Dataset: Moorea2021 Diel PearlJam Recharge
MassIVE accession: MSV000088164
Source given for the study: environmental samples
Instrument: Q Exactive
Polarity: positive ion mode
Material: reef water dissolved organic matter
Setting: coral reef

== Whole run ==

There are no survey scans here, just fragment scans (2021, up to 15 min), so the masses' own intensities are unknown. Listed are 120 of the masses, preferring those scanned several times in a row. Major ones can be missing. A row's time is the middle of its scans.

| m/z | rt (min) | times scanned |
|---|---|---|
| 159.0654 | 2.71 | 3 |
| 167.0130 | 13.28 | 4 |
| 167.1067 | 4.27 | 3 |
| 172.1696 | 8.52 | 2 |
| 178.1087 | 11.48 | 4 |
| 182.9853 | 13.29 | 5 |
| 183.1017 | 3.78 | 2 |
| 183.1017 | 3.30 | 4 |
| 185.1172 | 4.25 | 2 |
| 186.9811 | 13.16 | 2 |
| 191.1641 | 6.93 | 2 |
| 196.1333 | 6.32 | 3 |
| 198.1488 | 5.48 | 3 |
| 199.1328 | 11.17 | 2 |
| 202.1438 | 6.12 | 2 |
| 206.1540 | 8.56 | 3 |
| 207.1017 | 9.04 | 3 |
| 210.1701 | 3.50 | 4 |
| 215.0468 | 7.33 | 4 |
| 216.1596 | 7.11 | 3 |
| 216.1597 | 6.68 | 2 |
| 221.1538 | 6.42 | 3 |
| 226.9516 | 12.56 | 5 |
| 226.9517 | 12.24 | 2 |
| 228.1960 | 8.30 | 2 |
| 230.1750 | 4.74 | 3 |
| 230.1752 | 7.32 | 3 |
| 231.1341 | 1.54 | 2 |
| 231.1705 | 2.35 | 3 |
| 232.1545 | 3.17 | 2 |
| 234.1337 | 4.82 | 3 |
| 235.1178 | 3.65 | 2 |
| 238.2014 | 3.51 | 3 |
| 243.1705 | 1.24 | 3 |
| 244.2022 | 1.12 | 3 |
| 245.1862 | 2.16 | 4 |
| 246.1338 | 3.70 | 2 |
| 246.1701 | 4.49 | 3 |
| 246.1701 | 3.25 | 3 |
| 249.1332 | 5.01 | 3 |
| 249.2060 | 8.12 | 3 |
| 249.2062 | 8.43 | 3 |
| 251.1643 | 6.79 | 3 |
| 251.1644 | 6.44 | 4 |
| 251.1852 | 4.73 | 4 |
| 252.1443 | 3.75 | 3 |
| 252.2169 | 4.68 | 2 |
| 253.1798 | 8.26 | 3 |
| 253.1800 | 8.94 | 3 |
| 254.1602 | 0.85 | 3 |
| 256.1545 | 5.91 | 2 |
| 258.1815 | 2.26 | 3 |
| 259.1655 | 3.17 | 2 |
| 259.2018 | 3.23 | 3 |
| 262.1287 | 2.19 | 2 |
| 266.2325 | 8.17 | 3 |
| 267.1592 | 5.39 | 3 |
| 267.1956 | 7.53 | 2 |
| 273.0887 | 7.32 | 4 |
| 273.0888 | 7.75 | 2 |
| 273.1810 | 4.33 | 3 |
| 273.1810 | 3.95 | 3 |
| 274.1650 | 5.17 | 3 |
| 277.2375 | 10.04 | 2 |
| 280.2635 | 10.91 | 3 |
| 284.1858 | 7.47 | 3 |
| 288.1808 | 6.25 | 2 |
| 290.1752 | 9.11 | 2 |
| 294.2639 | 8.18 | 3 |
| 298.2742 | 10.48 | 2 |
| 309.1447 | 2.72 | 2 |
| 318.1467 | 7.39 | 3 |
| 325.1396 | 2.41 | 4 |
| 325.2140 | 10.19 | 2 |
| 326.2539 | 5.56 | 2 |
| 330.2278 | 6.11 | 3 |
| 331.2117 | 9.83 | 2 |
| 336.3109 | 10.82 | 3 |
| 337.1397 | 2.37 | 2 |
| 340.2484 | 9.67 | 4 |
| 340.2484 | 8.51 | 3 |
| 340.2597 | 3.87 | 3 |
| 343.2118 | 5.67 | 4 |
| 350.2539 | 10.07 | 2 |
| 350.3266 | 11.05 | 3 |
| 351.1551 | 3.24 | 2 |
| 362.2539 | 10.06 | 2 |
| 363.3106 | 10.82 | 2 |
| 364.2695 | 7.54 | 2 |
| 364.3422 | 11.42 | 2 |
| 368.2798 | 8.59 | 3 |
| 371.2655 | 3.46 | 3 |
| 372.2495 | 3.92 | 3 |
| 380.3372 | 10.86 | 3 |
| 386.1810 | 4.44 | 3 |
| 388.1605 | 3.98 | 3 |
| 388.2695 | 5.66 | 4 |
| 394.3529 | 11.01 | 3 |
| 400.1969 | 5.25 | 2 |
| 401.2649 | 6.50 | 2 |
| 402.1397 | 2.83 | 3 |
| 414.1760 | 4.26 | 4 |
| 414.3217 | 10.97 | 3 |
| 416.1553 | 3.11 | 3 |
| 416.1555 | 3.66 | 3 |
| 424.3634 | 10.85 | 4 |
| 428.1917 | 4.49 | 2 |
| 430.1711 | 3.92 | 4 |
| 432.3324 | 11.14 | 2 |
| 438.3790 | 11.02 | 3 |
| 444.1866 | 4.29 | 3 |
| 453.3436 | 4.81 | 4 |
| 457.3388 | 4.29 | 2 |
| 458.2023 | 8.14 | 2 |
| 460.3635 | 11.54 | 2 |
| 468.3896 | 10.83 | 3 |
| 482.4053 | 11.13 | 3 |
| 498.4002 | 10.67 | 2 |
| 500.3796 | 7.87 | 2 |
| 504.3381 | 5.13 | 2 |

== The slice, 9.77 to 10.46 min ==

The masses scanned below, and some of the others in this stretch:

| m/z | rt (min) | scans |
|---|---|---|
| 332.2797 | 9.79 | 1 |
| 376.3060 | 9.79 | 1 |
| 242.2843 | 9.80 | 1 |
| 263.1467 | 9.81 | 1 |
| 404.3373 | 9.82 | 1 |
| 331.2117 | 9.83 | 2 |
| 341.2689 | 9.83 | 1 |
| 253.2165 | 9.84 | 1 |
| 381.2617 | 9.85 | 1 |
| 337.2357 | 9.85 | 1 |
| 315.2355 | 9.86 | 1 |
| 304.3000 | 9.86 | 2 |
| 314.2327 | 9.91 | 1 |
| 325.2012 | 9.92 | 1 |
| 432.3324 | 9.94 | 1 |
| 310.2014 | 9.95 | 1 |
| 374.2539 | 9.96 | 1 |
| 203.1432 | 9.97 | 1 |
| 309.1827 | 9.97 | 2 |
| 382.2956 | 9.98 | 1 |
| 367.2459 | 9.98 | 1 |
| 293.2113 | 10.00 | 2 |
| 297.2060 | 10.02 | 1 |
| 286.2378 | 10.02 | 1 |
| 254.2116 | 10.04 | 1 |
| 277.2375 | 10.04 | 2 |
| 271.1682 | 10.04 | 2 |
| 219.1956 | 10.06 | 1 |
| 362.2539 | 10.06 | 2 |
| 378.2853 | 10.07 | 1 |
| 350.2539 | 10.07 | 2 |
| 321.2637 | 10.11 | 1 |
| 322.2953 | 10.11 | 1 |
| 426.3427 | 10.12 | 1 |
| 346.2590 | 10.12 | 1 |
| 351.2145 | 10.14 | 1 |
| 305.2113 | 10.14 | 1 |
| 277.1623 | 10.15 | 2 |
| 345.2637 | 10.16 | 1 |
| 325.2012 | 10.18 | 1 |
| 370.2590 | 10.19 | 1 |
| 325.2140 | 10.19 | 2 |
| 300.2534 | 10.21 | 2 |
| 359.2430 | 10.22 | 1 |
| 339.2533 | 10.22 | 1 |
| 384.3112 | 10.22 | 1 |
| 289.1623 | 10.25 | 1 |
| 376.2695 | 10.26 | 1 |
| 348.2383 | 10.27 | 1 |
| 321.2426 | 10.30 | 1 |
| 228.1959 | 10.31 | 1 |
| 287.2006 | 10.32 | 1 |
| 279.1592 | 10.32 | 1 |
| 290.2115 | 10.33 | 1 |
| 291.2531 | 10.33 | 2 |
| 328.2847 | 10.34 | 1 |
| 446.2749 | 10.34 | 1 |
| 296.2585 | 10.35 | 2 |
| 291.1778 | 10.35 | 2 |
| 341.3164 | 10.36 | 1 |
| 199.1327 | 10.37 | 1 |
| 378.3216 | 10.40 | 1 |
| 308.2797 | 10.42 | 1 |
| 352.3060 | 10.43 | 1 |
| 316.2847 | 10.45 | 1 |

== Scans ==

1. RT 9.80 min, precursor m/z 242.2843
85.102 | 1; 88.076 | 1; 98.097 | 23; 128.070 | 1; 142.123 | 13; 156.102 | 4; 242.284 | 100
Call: Composition C16H36N+; not identified further.

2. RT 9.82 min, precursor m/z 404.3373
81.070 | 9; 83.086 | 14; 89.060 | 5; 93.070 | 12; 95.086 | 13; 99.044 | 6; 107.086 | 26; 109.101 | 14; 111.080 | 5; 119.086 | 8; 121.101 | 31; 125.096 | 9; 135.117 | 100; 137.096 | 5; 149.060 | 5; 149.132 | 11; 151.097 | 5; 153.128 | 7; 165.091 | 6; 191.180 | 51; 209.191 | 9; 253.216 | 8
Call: Formula candidates: C22H46NO5+ 0.82. The first would be C22H42O5 as [M+NH4]+. Assuming C22H46NO5+: fragment formulas: 209.191 C14H25O+, 191.180 C14H23+, 165.091 C10H13O2+, 153.128 C10H17O+, 151.097 C6H15O4+, 149.132 C11H17+, 149.060 C9H9O2+, 137.096 C9H13O+, 135.117 C10H15+, 125.096 C8H13O+, 121.101 C9H13+, 119.086 C9H11+, 111.080 C7H11O+, 109.101 C8H13+, 107.086 C8H11+, 99.044 C5H7O2+, 95.086 C7H11+, 93.070 C7H9+, 83.086 C6H11+, 81.070 C6H9+. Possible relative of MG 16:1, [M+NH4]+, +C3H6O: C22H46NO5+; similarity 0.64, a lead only.

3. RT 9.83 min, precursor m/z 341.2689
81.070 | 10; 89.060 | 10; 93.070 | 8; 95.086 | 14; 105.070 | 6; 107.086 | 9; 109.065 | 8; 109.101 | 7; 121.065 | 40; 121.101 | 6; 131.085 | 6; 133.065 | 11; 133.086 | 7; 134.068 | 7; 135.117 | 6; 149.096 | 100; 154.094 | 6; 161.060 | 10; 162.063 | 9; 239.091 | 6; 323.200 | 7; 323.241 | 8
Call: Ion C20H37O4+, likely [M+H]+ of C20H36O4; structure open.
Fragment ions:
149.096: C10H13O+
135.117: C10H15+
133.065: C9H9O+
131.085: C10H11+
121.101: C9H13+
121.065: C8H9O+
109.101: C8H13+
109.065: C7H9O+
107.086: C8H11+
105.070: C8H9+
95.086: C7H11+
93.070: C7H9+
81.070: C6H9+

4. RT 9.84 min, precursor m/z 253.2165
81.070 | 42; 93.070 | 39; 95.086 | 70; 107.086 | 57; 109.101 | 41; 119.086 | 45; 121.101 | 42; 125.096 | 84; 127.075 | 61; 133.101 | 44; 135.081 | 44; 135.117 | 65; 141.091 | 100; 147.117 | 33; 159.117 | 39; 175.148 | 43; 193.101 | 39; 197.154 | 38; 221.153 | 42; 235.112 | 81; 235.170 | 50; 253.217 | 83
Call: Ion formula probably C16H29O2+.
Fragment ions:
253.217: C16H29O2+ (precursor)
197.154: C12H21O2+ (loss of C4H8)
175.148: C13H19+
141.091: C8H13O2+
135.117: C10H15+
135.081: C9H11O+
133.101: C10H13+
127.075: C7H11O2+
125.096: C8H13O+
121.101: C9H13+
119.086: C9H11+
109.101: C8H13+
107.086: C8H11+
95.086: C7H11+
93.070: C7H9+
81.070: C6H9+

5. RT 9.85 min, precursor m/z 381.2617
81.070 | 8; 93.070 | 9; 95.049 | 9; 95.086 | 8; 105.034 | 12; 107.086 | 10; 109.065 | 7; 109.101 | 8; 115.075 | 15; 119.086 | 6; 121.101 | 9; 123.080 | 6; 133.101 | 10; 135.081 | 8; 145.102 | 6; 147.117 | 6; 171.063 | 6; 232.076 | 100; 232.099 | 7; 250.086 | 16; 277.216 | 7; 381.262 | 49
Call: Ion formula probably C20H38NaO5+. This ion alone may not settle the call.

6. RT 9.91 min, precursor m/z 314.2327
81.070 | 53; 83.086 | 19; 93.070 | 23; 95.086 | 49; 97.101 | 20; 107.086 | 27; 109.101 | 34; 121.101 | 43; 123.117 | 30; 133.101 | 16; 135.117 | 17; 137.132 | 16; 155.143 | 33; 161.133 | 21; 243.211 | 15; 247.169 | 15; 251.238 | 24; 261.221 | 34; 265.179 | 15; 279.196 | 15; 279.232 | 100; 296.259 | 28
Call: Ion C17H32NO4+, likely [M+NH4]+ of C17H28O4; structure open.
Fragment ions:
279.196: C17H27O3+ (loss of H2O + NH3)
265.179: C16H25O3+
247.169: C16H23O2+
161.133: C12H17+
155.143: C10H19O+
137.132: C10H17+
135.117: C10H15+
133.101: C10H13+
123.117: C9H15+
121.101: C9H13+
109.101: C8H13+
107.086: C8H11+
97.101: C7H13+
95.086: C7H11+
93.070: C7H9+
83.086: C6H11+
81.070: C6H9+

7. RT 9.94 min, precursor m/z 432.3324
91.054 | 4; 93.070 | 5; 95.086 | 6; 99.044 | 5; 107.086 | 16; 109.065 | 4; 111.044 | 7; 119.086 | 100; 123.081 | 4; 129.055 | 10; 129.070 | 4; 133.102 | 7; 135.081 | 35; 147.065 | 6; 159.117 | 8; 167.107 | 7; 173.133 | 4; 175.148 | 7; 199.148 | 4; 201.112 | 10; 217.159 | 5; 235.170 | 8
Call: Ion formula probably C23H46NO6+. This spectrum alone may not be enough to confirm it.
Fragment ions:
235.170: C15H23O2+
217.159: C15H21O+
201.112: C10H17O4+
199.148: C15H19+
175.148: C13H19+
173.133: C13H17+
167.107: C10H15O2+
159.117: C12H15+
147.065: C6H11O4+
135.081: C9H11O+
133.102: C10H13+
129.070: C10H9+
129.055: C6H9O3+
123.081: C8H11O+
119.086: C9H11+
111.044: C6H7O2+
109.065: C7H9O+
107.086: C8H11+
99.044: C5H7O2+
95.086: C7H11+
93.070: C7H9+

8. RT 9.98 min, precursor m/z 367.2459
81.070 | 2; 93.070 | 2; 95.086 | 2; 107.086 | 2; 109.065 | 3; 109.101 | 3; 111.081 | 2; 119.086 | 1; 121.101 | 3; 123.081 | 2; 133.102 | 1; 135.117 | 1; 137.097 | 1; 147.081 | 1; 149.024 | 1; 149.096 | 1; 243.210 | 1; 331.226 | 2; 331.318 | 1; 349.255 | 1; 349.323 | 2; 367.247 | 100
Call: Ion formula probably C19H36NaO5+. This scan alone may not settle the call.
Fragment ions:
367.247: C19H36NaO5+ (precursor)
243.210: C18H27+
149.096: C10H13O+
147.081: C10H11O+
137.097: C9H13O+
135.117: C10H15+
133.102: C10H13+
123.081: C8H11O+
121.101: C9H13+
119.086: C9H11+
111.081: C7H11O+
109.101: C8H13+
109.065: C7H9O+
107.086: C8H11+
95.086: C7H11+
93.070: C7H9+
81.070: C6H9+

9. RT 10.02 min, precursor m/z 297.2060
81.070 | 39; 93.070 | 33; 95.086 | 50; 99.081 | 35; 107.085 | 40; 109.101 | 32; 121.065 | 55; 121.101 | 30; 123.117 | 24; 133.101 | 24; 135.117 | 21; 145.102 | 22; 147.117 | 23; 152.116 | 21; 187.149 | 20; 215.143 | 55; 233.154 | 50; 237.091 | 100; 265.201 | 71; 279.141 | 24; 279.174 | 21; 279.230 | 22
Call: Ion formula probably C17H29O4+.
Fragment ions:
233.154: C15H21O2+
215.143: C15H19O+
187.149: C14H19+
147.117: C11H15+
145.102: C11H13+
135.117: C10H15+
133.101: C10H13+
123.117: C9H15+
121.101: C9H13+
121.065: C8H9O+
109.101: C8H13+
107.085: C8H11+
99.081: C6H11O+
95.086: C7H11+
93.070: C7H9+
81.070: C6H9+

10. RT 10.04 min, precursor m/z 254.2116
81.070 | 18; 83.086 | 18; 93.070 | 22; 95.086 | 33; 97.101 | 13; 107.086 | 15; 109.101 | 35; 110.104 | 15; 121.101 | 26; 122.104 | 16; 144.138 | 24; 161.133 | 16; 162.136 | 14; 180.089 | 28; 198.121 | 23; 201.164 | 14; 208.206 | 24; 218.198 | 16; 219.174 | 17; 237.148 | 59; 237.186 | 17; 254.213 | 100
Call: Composition C15H28NO2+; not identified further.
Fragment ions:
254.213: C15H28NO2+ (precursor)
237.186: C15H25O2+ (loss of NH3)
219.174: C15H23O+ (loss of H2O + NH3)
208.206: C14H26N+ (loss of CH2O2)
201.164: C15H21+ (loss of 2 H2O + NH3)
161.133: C12H17+
144.138: C8H18NO+
121.101: C9H13+
109.101: C8H13+
107.086: C8H11+
97.101: C7H13+
95.086: C7H11+
93.070: C7H9+
83.086: C6H11+
81.070: C6H9+

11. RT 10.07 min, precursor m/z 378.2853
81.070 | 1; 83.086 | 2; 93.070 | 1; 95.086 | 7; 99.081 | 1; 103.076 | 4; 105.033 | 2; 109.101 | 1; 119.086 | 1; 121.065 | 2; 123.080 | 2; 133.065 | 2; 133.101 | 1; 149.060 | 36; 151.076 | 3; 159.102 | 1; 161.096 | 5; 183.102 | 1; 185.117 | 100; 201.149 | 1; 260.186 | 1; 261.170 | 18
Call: Ion formula probably C19H40NO6+.
Fragment ions:
261.170: C13H25O5+
185.117: C10H17O3+
161.096: C11H13O+
149.060: C9H9O2+
103.076: C5H11O2+
95.086: C7H11+

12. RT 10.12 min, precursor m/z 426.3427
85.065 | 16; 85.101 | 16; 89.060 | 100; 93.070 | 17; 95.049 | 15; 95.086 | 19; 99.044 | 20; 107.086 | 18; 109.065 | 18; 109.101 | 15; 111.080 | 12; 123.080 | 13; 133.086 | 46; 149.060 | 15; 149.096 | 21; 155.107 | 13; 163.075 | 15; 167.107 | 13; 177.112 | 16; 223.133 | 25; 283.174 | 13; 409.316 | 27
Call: Ion C21H48NO7+, likely [M+NH4]+ of C21H44O7; structure open. This scan alone may not settle the call.
Ranked candidates for C21H44O7 [M+NH4]+:
CCCCCCCCCOCCOCCOCCOCCOCCOCCO, p=0.16
none of these, p=0.84
Fragment ions:
409.316: C21H45O7+ (loss of NH3)
223.133: C13H19O3+
177.112: C8H17O4+
167.107: C10H15O2+
163.075: C10H11O2+
155.107: C9H15O2+
149.096: C10H13O+
149.060: C9H9O2+
133.086: C6H13O3+
123.080: C8H11O+
111.080: C7H11O+
109.101: C8H13+
109.065: C7H9O+
107.086: C8H11+
99.044: C5H7O2+
95.086: C7H11+
95.049: C6H7O+
93.070: C7H9+
89.060: C4H9O2+
85.101: C6H13+
85.065: C5H9O+

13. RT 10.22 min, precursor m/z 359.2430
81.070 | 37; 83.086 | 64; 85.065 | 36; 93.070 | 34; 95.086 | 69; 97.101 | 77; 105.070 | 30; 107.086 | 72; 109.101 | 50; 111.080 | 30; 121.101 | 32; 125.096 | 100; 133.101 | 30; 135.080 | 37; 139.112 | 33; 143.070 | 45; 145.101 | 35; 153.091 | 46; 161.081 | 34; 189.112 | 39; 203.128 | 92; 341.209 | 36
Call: Ion formula probably C19H35O6+.
Fragment ions:
203.128: C10H19O4+
189.112: C9H17O4+
161.081: C7H13O4+
153.091: C9H13O2+
145.101: C11H13+
143.070: C7H11O3+
139.112: C9H15O+
135.080: C9H11O+
133.101: C10H13+
125.096: C8H13O+
121.101: C9H13+
111.080: C7H11O+
109.101: C8H13+
107.086: C8H11+
105.070: C8H9+
97.101: C7H13+
95.086: C7H11+
93.070: C7H9+
85.065: C5H9O+
83.086: C6H11+
81.070: C6H9+

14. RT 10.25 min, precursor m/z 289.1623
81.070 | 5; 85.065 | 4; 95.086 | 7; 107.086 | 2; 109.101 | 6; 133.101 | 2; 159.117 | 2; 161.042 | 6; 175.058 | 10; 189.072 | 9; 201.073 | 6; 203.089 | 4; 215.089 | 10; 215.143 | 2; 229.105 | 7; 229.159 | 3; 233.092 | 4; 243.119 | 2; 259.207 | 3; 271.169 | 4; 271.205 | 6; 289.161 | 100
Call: Small ions: 159.117 C12H15+, 133.101 C10H13+, 109.101 C8H13+, 107.086 C8H11+, 95.086 C7H11+, 85.065 C5H9O+, 81.070 C6H9+.

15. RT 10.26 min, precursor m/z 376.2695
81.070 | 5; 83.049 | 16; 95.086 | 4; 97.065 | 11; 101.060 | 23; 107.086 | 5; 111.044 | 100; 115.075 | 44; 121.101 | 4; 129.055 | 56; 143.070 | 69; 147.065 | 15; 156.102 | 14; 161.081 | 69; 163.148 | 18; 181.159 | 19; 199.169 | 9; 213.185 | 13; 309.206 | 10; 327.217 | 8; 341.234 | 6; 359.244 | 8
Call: Composition C19H38NO6+; not identified further.
Fragment ions:
359.244: C19H35O6+ (loss of NH3)
341.234: C19H33O5+ (loss of H2O + NH3)
327.217: C18H31O5+
309.206: C18H29O4+
213.185: C13H25O2+
199.169: C12H23O2+
181.159: C12H21O+
163.148: C12H19+
161.081: C7H13O4+
156.102: C8H14NO2+
147.065: C6H11O4+
143.070: C7H11O3+
129.055: C6H9O3+
115.075: C6H11O2+
111.044: C6H7O2+
107.086: C8H11+
101.060: C5H9O2+
97.065: C6H9O+
83.049: C5H7O+
81.070: C6H9+

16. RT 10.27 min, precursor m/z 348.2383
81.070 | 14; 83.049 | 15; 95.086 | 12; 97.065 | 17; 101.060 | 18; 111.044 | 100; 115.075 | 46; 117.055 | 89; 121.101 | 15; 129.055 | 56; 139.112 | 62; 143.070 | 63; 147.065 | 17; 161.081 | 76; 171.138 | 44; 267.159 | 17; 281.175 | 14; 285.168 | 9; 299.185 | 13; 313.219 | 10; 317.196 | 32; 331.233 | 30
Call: Ion formula probably C17H34NO6+.
Fragment ions:
317.196: C16H29O6+ (loss of CH5N)
299.185: C16H27O5+
281.175: C16H25O4+
267.159: C15H23O4+
171.138: C10H19O2+
161.081: C7H13O4+
147.065: C6H11O4+
143.070: C7H11O3+
139.112: C9H15O+
129.055: C6H9O3+
121.101: C9H13+
117.055: C5H9O3+
115.075: C6H11O2+
111.044: C6H7O2+
101.060: C5H9O2+
97.065: C6H9O+
95.086: C7H11+
83.049: C5H7O+
81.070: C6H9+

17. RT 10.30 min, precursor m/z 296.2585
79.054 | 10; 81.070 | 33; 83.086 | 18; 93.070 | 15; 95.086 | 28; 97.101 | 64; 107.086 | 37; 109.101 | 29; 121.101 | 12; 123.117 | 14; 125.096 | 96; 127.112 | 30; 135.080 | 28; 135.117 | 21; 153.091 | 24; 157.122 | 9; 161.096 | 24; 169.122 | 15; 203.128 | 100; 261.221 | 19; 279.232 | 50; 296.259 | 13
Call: Composition C18H34NO2+; not identified further.
Fragment ions:
296.259: C18H34NO2+ (precursor)
279.232: C18H31O2+ (loss of NH3)
261.221: C18H29O+ (loss of H2O + NH3)
169.122: C10H17O2+
161.096: C11H13O+
157.122: C9H17O2+
153.091: C9H13O2+
135.117: C10H15+
135.080: C9H11O+
127.112: C8H15O+
125.096: C8H13O+
123.117: C9H15+
121.101: C9H13+
109.101: C8H13+
107.086: C8H11+
97.101: C7H13+
95.086: C7H11+
93.070: C7H9+
83.086: C6H11+
81.070: C6H9+
79.054: C6H7+

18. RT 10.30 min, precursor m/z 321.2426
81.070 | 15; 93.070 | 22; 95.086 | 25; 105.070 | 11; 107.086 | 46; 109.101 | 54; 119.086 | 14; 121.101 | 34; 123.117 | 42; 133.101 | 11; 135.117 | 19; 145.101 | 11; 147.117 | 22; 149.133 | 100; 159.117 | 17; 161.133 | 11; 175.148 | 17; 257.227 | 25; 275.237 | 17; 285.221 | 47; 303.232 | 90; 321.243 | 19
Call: Composition C20H33O3+; not identified further. Class: Prenol lipids.
Fragment ions:
321.243: C20H33O3+ (precursor)
303.232: C20H31O2+ (loss of H2O)
285.221: C20H29O+ (loss of 2 H2O)
275.237: C19H31O+ (loss of CH2O2)
257.227: C19H29+ (loss of CH2O2 + H2O)
175.148: C13H19+
161.133: C12H17+
159.117: C12H15+
149.133: C11H17+
147.117: C11H15+
145.101: C11H13+
135.117: C10H15+
133.101: C10H13+
123.117: C9H15+
121.101: C9H13+
119.086: C9H11+
109.101: C8H13+
107.086: C8H11+
105.070: C8H9+
95.086: C7H11+
93.070: C7H9+
81.070: C6H9+

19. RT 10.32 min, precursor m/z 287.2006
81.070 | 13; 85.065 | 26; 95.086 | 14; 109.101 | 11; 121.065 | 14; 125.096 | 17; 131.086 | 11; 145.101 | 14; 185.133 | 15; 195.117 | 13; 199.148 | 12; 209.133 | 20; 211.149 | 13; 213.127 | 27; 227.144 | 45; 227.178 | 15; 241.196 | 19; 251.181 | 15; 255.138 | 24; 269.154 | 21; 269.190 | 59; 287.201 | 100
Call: Composition C19H27O2+; not identified further.
Fragment ions:
287.201: C19H27O2+ (precursor)
269.190: C19H25O+ (loss of H2O)
241.196: C18H25+ (loss of CH2O2)
227.144: C16H19O+ (loss of C3H8O)
213.127: C15H17O+ (loss of C4H10O)
211.149: C16H19+ (loss of C3H8O2)
209.133: C16H17+
199.148: C15H19+ (loss of C4H8O2)
185.133: C14H17+
145.101: C11H13+
131.086: C10H11+
125.096: C8H13O+
121.065: C8H9O+
109.101: C8H13+
95.086: C7H11+
85.065: C5H9O+
81.070: C6H9+

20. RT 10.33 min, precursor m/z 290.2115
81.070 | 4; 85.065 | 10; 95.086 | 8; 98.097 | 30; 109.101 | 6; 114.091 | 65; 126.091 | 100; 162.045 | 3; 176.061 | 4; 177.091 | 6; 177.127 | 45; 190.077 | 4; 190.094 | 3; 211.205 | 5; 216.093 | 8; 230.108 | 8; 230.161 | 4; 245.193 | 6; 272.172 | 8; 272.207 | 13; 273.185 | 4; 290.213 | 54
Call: Ion formula probably C18H28NO2+.
Fragment ions:
290.213: C18H28NO2+ (precursor)
177.127: C12H17O+
177.091: C11H13O2+
126.091: C7H12NO+
114.091: C6H12NO+
109.101: C8H13+
98.097: C6H12N+
95.086: C7H11+
85.065: C5H9O+
81.070: C6H9+

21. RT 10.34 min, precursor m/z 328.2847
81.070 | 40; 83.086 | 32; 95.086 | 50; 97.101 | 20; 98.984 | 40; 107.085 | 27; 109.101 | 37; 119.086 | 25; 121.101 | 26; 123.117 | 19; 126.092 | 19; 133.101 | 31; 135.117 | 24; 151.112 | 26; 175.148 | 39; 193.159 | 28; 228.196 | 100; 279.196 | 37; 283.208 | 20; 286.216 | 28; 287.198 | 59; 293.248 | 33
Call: Composition C19H38NO3+; not identified further.
Fragment ions:
293.248: C19H33O2+ (loss of H2O + NH3)
228.196: C13H26NO2+
175.148: C13H19+
151.112: C10H15O+
135.117: C10H15+
133.101: C10H13+
126.092: C7H12NO+
123.117: C9H15+
121.101: C9H13+
119.086: C9H11+
109.101: C8H13+
107.085: C8H11+
97.101: C7H13+
95.086: C7H11+
83.086: C6H11+
81.070: C6H9+

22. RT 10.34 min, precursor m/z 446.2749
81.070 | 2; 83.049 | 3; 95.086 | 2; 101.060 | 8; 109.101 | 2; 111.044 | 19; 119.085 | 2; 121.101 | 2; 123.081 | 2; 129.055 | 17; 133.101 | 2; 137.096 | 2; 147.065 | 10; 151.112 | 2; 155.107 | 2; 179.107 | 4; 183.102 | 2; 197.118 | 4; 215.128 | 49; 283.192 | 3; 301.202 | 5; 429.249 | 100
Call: Tentatively CC1(C)COC(=O)CCCCC(=O)OCC(C)(C)COC(=O)CCCCC(=O)OC1 (C22H36O8, [M+NH4]+).
Ranked candidates for C22H36O8 [M+NH4]+:
CC1(C)COC(=O)CCCCC(=O)OCC(C)(C)COC(=O)CCCCC(=O)OC1, p=0.65
none of these, p=0.35
Fragment ions:
429.249: C22H37O8+ (loss of NH3)
301.202: C16H29O5+
215.128: C11H19O4+
197.118: C11H17O3+
179.107: C11H15O2+
147.065: C6H11O4+
129.055: C6H9O3+
111.044: C6H7O2+
101.060: C5H9O2+

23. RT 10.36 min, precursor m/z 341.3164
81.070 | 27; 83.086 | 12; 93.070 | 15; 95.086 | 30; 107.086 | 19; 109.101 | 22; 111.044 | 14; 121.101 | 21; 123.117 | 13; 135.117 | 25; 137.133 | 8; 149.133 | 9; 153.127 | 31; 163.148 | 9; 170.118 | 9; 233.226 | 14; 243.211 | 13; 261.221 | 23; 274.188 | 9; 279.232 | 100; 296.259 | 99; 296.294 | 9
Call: Losses from the precursor: C2H7N to 296.259. Small ions: 170.118 C9H16NO2+, 163.148 C12H19+, 153.127 C10H17O+, 149.133 C11H17+, 137.133 C10H17+, 135.117 C10H15+, 123.117 C9H15+, 121.101 C9H13+, 111.044 C6H7O2+, 109.101 C8H13+, 107.086 C8H11+, 95.086 C7H11+, 93.070 C7H9+, 83.086 C6H11+, 81.070 C6H9+. Formula candidates: C20H41N2O2+ 0.28.

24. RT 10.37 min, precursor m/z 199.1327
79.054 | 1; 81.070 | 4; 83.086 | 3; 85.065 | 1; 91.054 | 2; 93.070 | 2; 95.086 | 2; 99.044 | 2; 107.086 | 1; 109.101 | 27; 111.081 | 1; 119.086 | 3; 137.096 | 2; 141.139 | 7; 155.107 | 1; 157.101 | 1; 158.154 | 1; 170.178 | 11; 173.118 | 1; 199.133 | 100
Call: Ion formula probably C11H19O3+.
Fragment ions:
199.133: C11H19O3+ (precursor)
137.096: C9H13O+ (loss of C2H6O2)
119.086: C9H11+
111.081: C7H11O+ (loss of C4H8O2)
109.101: C8H13+ (loss of C3H6O3)
99.044: C5H7O2+
95.086: C7H11+
93.070: C7H9+
91.054: C7H7+
83.086: C6H11+
81.070: C6H9+

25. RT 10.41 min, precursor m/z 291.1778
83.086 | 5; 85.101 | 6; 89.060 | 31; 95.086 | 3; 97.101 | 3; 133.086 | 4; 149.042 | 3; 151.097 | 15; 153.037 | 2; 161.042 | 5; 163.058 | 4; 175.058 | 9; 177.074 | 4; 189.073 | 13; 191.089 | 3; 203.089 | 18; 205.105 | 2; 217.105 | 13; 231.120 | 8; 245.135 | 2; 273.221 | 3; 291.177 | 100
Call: Ion formula probably C18H27OS+.
Fragment ions:
291.177: C18H27OS+ (precursor)
245.135: C16H21S+ (loss of C2H6O)
231.120: C15H19S+ (loss of C3H8O)
217.105: C14H17S+ (loss of C4H10O)
205.105: C13H17S+ (loss of C5H10O)
203.089: C13H15S+ (loss of C5H12O)
191.089: C12H15S+
189.073: C12H13S+
177.074: C11H13S+
175.058: C11H11S+
163.058: C10H11S+
161.042: C10H9S+
153.037: C8H9OS+
149.042: C9H9S+
97.101: C7H13+
95.086: C7H11+
85.101: C6H13+
83.086: C6H11+

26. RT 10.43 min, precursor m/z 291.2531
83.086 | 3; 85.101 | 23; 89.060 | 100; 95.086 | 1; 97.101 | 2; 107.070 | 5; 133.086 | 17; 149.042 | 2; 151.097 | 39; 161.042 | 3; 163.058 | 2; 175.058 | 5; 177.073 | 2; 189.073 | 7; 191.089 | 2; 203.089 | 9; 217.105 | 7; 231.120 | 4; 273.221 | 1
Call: Tentatively 2-[2-(2-decoxyethoxy)ethoxy]ethanol, CCCCCCCCCCOCCOCCOCCO or a related isomer (C16H34O4, [M+H]+). Class: Organooxygen compounds.
Fragment ions:
151.097: C6H15O4+
107.070: C4H11O3+
85.101: C6H13+

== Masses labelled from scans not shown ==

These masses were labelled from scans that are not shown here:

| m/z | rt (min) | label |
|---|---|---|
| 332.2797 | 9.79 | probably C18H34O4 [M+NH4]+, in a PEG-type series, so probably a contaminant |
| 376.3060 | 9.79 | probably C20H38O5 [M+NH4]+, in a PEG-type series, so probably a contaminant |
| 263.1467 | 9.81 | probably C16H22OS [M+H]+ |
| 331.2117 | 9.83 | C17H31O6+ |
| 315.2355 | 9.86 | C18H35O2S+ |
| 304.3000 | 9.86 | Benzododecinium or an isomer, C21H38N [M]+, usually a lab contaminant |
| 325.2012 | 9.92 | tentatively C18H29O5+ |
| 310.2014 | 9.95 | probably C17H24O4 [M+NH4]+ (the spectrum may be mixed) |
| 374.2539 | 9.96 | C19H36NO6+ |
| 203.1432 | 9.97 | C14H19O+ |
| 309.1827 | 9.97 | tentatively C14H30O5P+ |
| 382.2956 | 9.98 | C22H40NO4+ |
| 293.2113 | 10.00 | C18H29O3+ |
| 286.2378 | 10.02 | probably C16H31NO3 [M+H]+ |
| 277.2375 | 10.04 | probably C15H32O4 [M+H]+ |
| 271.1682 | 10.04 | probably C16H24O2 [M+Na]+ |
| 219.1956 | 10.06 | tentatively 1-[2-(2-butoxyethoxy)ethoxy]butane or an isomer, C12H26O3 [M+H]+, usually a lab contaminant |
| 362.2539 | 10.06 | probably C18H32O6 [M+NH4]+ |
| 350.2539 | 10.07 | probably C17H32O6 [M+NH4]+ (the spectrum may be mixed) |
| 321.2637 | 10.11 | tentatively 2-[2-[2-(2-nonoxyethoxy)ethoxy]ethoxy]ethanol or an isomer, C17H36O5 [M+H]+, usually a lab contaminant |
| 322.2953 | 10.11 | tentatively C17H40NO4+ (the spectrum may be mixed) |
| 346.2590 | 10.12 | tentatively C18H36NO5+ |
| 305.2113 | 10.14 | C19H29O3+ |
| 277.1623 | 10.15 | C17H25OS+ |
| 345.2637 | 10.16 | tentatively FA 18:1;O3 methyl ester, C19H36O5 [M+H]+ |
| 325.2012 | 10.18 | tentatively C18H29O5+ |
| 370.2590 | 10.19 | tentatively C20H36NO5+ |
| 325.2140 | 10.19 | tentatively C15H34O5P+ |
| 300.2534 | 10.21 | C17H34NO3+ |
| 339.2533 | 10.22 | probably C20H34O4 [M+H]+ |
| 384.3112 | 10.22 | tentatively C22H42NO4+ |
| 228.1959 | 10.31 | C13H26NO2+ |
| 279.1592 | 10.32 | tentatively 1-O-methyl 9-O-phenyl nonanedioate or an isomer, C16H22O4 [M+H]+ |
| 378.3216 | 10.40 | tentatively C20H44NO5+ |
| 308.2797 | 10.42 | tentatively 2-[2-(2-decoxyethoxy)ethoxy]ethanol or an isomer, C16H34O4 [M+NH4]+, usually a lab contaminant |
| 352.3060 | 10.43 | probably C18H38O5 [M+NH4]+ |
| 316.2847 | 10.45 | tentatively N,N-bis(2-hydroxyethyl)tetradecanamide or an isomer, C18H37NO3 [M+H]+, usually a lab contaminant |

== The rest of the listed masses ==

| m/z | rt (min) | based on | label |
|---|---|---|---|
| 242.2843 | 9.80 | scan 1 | probably C16H36N+ |
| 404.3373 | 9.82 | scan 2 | unknown |
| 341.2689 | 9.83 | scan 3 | probably C20H36O4 [M+H]+ |
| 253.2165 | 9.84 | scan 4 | tentatively C16H29O2+ |
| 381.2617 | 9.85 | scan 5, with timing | probably [M+Na]+ of the molecule that gives 376.3060 (C20H38O5), in a PEG-type series, so probably a contaminant |
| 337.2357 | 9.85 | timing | probably [M+Na]+ of the molecule that gives 332.2797 (C18H34O4), in a PEG-type series, so probably a contaminant |
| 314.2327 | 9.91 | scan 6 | probably C17H28O4 [M+NH4]+ |
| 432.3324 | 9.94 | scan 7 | tentatively C23H46NO6+ |
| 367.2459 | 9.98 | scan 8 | tentatively C19H36NaO5+ |
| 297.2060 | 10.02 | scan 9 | tentatively C17H29O4+ |
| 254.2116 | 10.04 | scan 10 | C15H28NO2+ |
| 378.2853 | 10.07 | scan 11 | tentatively C19H40NO6+ |
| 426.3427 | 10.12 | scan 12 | probably C21H44O7 [M+NH4]+ |
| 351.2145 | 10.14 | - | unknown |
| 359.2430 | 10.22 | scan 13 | tentatively C19H35O6+ |
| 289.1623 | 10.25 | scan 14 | unknown |
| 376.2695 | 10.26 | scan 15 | C19H38NO6+ |
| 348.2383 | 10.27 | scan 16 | tentatively C17H34NO6+ |
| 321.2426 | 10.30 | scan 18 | C20H33O3+ |
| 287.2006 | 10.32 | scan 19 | C19H27O2+ |
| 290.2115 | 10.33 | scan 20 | tentatively C18H28NO2+ |
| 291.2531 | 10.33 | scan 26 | tentatively 2-[2-(2-decoxyethoxy)ethoxy]ethanol or an isomer, C16H34O4 [M+H]+, usually a lab contaminant |
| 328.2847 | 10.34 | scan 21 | C19H38NO3+ |
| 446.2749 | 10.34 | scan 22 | tentatively CC1(C)COC(=O)CCCCC(=O)OCC(C)(C)COC(=O)CCCCC(=O)OC1, C22H36O8 [M+NH4]+, usually a lab contaminant |
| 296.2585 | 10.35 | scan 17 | C18H34NO2+ |
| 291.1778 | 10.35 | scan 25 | tentatively C18H27OS+ |
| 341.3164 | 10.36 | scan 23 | unknown |
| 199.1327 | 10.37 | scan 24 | tentatively C11H19O3+ |

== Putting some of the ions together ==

- At 9.79 min, 2 masses probably come from one molecule, C18H34O4, in a PEG-type series, so probably a contaminant: 332.2797 [M+NH4]+ and 337.2357 [M+Na]+.
- At 9.79 min, 2 masses probably come from one molecule, C20H38O5, in a PEG-type series, so probably a contaminant: 376.3060 [M+NH4]+ and 381.2617 [M+Na]+.